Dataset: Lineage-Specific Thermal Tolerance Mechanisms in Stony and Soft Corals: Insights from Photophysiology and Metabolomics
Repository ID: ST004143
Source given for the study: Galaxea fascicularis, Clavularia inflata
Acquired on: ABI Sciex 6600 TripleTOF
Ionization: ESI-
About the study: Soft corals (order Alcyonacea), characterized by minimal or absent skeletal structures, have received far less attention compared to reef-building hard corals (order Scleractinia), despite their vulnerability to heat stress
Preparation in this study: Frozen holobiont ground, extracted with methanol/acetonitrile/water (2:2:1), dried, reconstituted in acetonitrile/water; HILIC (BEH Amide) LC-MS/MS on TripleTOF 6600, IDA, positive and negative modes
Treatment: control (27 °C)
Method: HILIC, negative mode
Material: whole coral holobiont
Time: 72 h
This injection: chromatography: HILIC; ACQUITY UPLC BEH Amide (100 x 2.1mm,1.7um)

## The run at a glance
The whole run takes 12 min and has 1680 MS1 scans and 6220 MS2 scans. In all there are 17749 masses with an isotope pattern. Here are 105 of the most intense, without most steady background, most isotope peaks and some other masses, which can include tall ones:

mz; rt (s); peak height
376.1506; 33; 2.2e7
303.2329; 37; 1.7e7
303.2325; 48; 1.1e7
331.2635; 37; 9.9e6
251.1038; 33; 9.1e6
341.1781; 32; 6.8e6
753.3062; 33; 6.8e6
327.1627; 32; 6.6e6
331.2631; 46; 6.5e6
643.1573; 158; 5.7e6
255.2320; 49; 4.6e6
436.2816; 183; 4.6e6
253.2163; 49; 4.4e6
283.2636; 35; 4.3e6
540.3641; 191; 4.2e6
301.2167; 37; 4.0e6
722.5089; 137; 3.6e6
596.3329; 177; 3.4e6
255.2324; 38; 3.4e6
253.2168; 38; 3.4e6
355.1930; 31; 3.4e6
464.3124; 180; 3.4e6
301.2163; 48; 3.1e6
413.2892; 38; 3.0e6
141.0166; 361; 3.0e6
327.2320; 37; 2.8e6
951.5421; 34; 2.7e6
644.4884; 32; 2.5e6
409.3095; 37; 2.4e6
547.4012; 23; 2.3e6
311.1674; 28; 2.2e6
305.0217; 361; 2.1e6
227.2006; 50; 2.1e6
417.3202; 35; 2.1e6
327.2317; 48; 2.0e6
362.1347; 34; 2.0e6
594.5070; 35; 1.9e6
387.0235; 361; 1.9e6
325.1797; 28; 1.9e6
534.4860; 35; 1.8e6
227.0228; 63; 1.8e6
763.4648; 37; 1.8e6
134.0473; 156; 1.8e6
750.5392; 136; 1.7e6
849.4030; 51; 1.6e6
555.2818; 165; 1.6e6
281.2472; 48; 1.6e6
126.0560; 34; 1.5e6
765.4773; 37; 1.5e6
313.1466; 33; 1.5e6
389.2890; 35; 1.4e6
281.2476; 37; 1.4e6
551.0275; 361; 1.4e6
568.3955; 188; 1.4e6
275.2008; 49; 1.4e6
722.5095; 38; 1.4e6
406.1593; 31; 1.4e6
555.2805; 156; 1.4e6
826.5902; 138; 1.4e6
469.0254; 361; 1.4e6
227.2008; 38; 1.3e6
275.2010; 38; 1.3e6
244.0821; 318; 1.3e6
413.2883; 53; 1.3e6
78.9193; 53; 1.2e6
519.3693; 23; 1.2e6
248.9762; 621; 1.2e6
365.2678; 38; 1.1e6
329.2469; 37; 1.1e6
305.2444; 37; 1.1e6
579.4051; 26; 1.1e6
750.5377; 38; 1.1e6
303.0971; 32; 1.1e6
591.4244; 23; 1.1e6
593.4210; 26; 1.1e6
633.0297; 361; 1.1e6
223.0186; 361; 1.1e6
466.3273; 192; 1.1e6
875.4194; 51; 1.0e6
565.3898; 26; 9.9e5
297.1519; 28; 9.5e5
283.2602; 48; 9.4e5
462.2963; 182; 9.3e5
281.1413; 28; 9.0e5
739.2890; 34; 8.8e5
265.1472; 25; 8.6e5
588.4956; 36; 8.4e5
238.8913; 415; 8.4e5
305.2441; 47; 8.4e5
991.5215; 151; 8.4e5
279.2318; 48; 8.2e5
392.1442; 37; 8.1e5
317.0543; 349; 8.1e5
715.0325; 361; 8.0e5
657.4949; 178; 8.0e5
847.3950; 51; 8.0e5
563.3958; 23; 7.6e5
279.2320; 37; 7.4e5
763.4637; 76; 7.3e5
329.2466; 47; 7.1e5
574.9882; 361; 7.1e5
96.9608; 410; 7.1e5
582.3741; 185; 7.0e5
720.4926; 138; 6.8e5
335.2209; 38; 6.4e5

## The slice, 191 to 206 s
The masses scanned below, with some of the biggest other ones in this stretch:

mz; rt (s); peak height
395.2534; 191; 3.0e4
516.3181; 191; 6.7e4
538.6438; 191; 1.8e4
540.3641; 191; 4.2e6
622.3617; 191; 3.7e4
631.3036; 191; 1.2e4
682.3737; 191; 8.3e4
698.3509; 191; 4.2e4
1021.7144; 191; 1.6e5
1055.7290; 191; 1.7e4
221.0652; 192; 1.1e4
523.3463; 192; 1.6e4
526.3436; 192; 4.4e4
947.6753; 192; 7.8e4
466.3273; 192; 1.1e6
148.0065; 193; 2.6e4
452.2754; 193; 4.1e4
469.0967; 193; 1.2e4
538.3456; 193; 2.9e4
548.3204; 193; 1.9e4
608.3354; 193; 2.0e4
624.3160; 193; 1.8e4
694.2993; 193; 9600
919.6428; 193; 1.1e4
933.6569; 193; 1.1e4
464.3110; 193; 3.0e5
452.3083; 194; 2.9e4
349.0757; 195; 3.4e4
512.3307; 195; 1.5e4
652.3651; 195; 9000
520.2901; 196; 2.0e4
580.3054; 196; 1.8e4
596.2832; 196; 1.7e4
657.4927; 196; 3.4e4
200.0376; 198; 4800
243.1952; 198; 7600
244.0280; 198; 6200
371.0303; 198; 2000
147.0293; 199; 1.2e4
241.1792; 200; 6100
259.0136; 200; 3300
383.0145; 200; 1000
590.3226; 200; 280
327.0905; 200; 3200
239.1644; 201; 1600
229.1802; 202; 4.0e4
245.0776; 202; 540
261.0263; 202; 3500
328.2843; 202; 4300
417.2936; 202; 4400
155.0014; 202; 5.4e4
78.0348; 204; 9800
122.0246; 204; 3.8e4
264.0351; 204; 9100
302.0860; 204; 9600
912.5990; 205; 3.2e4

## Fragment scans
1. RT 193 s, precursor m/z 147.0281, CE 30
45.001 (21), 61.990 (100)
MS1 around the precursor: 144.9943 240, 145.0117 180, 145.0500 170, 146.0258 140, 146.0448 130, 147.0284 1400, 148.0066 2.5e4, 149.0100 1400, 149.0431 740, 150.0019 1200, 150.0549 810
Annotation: Composition C5H7O5-; not identified further. A better scan would help confirm this. Much of the strong signal is not assigned to this ion.

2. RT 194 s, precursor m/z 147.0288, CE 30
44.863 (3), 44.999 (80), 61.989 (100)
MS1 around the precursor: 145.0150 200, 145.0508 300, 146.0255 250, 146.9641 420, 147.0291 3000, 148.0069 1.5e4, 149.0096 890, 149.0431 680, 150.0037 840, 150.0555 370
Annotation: Composition C5H7O5-; not identified further. A better scan would help confirm this. Much of the strong signal is not assigned to this ion.

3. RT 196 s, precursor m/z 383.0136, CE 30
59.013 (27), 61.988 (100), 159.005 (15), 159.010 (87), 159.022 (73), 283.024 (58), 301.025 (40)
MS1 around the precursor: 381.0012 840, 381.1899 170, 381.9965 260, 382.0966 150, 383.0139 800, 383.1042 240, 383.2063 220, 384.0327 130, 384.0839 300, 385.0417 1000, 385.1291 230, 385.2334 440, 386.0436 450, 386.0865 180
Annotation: Low-mass fragments fit 59.013 C2H3O2-. Candidate ion formulas, none certain: C18H11N2O4S2-, score 0.19; C12H10F3N2O7S-, score 0.10. The spectrum may be mixed.

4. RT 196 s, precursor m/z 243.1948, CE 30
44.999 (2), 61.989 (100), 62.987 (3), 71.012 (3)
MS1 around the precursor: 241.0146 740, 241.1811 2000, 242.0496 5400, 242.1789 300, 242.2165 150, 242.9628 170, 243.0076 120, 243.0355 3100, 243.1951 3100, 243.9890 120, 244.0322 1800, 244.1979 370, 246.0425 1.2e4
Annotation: Best ion formula, uncertain: C14H27O3-. A better scan would help confirm this. Much of the strong signal is not assigned to this ion. The spectrum may be mixed.

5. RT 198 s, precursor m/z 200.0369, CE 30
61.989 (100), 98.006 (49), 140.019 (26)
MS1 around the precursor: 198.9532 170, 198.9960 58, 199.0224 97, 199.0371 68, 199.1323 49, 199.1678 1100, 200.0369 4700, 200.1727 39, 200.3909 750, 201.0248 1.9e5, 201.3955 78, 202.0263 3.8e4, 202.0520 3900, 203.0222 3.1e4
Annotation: Best ion formula, uncertain: C8H10NO3S-. Estimated probability 0.51.
Peaks: 98.006 C4H4NS-; 140.019 C6H6NOS-

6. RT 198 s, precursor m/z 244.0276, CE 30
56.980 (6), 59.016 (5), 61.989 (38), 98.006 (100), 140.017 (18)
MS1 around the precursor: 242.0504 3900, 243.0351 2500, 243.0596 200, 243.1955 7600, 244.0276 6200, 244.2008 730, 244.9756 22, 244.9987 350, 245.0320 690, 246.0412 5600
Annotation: Candidate ion formulas, none certain: C9H10NO5S-, score 0.54. Under C9H10NO5S-: assigned ions: 140.017 C6H6NOS-, 98.006 C4H4NS-, 56.980 C2HS-.

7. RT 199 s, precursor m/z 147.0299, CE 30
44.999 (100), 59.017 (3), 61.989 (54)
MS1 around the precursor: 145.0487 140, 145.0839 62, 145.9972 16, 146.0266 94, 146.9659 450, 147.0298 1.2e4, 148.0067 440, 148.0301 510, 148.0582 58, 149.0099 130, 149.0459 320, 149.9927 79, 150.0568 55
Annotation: Best ion formula, uncertain: C5H7O5-. Estimated probability 0.62.
Peaks: 44.999 CHO2-

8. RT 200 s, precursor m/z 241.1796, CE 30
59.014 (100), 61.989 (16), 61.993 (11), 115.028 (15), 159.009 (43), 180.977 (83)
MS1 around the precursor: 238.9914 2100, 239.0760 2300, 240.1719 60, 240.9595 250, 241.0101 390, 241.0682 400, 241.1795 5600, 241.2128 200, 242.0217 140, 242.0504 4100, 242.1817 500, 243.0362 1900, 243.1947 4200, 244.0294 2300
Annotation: Best ion formula, uncertain: C14H25O3-. Much of the strong signal is not assigned to this ion.

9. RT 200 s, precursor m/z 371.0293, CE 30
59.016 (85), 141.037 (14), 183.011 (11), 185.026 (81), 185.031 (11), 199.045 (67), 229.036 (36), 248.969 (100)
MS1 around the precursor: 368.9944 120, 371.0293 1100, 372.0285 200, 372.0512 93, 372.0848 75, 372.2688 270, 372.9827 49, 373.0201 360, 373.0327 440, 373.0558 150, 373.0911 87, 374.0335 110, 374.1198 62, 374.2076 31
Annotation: Candidate ion formulas, none certain: C15H10F3N2O4S-, score 0.13.

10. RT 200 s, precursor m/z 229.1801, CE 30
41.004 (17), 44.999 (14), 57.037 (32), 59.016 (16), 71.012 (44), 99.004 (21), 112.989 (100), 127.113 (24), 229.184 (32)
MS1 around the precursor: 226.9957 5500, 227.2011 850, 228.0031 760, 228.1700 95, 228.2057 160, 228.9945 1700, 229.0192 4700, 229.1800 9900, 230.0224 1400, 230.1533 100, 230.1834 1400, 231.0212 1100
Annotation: Composition C13H25O3-; not identified further. A better scan would help confirm this. Much of the strong signal is not assigned to this ion.

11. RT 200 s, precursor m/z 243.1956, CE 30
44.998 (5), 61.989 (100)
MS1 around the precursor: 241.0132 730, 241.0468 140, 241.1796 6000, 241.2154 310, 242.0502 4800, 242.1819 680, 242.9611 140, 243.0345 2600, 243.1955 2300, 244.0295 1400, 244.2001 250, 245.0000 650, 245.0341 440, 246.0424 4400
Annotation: Composition C14H27O3-; not identified further. A better scan would help confirm this. Much of the strong signal is not assigned to this ion. The spectrum may be mixed.

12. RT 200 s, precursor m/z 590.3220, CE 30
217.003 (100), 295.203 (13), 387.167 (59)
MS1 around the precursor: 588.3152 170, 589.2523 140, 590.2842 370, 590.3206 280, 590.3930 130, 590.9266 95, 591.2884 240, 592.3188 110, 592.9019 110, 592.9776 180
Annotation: Best ion formula, uncertain: C26H54ClNO9P-. This ion alone may not settle the call. Estimated probability 0.64. The spectrum may be mixed.
Peaks: 387.167 C16H33ClO6P-

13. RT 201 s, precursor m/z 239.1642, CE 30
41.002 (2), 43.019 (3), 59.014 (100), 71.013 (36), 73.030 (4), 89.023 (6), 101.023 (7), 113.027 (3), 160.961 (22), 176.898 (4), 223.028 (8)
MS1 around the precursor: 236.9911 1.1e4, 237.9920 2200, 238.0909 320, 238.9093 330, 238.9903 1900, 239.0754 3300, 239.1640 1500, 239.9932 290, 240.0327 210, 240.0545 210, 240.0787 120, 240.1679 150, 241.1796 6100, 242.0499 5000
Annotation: Best ion formula, uncertain: C14H23O3-. Estimated probability 0.61. The spectrum may be mixed.
Peaks: 59.014 C2H3O2-; 71.013 C3H3O2-; 73.030 C3H5O2-; 89.023 C3H5O3-; 101.023 C4H5O3-

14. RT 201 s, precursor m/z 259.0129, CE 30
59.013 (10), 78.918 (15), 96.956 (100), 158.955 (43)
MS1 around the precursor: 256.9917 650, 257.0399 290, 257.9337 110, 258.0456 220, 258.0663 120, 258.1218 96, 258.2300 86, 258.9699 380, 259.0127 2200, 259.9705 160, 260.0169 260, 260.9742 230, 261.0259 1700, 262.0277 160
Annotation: Likely inorganic or metal-containing ion. Estimated probability 0.80.

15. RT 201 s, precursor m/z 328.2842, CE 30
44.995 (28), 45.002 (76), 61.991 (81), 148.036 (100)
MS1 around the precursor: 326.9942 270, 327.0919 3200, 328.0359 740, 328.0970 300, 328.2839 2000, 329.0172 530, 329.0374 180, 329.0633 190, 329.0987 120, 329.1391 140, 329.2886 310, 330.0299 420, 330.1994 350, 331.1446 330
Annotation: Best ion formula, uncertain: C19H38NO3-. Much of the strong signal is not assigned to this ion.

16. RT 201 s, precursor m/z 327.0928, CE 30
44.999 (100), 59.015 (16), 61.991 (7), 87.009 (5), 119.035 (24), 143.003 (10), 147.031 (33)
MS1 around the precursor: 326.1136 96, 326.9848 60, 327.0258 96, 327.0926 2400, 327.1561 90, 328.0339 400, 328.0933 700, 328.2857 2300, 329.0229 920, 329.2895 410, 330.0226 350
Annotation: Precursor loses C6H12O6 to 147.031. Low-mass fragments fit 87.009 C3H3O3-, 59.015 C2H3O2-.

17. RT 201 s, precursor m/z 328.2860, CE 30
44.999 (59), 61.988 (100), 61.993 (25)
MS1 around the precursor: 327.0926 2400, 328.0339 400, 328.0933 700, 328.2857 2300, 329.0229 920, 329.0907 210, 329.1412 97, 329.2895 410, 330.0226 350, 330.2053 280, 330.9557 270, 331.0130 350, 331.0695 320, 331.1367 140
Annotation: Best ion formula, uncertain: C19H38NO3-. Estimated probability 0.51.
Peaks: 44.999 CHO2-

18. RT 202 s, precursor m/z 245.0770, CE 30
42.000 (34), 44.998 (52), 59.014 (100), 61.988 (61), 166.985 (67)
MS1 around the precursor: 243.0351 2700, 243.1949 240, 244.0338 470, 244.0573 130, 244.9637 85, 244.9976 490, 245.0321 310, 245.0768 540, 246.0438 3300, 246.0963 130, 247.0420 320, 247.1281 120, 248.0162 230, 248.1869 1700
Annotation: Best ion formula, uncertain: C9H13N2O6-. Estimated probability 0.57. The spectrum may be mixed.
Peaks: 42.000 CNO-; 44.998 CHO2-; 59.014 C2H3O2-

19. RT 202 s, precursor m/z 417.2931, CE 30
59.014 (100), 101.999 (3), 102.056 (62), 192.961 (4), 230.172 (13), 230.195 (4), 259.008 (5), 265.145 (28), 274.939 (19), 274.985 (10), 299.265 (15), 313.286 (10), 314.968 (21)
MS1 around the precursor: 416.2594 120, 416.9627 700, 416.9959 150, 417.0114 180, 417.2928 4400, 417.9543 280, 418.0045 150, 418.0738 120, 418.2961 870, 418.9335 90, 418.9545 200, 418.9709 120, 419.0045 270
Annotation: Low-mass fragments fit 102.056 C4H8NO2-, 59.014 C2H3O2-.

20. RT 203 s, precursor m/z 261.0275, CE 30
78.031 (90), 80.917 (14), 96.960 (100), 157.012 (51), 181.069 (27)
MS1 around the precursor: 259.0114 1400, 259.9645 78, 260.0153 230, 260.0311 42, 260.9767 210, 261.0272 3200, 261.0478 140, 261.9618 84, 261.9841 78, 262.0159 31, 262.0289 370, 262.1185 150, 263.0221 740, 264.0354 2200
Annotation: Candidate ion formulas, none certain: C6H15O7P2-, score 0.59; C6H13O9S-, score 0.38. Top candidate: [M-H]- of C6H16O7P2.

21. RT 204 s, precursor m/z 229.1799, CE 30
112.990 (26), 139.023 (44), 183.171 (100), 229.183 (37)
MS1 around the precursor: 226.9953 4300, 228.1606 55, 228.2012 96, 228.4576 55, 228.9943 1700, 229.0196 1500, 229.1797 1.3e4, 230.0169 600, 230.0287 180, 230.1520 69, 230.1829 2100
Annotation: Composition C13H25O3-; not identified further. A better scan would help confirm this.

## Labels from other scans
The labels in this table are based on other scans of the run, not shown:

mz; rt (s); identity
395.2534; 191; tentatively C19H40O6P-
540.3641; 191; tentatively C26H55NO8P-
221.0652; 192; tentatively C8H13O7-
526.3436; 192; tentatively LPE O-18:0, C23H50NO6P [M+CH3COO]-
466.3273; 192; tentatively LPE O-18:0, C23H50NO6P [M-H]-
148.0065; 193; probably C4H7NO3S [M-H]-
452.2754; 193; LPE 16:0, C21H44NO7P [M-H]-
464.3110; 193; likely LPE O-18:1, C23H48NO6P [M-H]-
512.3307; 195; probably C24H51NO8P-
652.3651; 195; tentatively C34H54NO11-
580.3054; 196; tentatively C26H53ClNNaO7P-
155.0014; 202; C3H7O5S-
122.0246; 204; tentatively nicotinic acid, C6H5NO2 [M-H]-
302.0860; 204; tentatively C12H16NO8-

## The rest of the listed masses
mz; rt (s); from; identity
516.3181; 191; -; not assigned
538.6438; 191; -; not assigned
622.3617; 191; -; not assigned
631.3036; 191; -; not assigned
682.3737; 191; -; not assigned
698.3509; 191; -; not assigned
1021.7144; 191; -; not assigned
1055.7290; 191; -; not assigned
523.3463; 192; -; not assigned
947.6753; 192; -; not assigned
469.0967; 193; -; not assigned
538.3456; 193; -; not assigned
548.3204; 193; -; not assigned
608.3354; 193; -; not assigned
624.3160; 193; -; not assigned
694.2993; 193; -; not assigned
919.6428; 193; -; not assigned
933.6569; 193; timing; probably [2M-H]- of the molecule that gives 466.3273 (tentatively LPE O-18:0)
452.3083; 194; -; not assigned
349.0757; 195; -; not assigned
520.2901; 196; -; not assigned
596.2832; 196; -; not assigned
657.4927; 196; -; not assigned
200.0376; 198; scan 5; tentatively C8H10NO3S-
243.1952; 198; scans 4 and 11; tentatively C14H27O3- (the spectrum may be mixed)
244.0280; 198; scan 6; not assigned
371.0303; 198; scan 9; not assigned
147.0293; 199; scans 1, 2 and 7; probably C5H7O5- (the spectrum may be mixed)
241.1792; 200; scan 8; tentatively C14H25O3- (the spectrum may be mixed)
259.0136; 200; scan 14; probably an inorganic or metal-containing ion
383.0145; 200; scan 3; not assigned
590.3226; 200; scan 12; tentatively C26H54ClNO9P- (the spectrum may be mixed)
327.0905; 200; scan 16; not assigned
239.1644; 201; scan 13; tentatively C14H23O3- (the spectrum may be mixed)
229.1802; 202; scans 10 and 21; probably C13H25O3- (the spectrum may be mixed)
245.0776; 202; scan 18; tentatively C9H13N2O6- (the spectrum may be mixed)
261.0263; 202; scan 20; not assigned
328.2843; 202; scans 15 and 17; tentatively C19H38NO3- (the spectrum may be mixed)
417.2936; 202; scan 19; not assigned
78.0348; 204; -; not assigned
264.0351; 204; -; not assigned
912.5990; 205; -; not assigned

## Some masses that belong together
- At 192 s, 2 masses probably come from one molecule, tentatively LPE O-18:0 (C23H50NO6P): 466.3273 [M-H]- and 933.6569 [2M-H]-.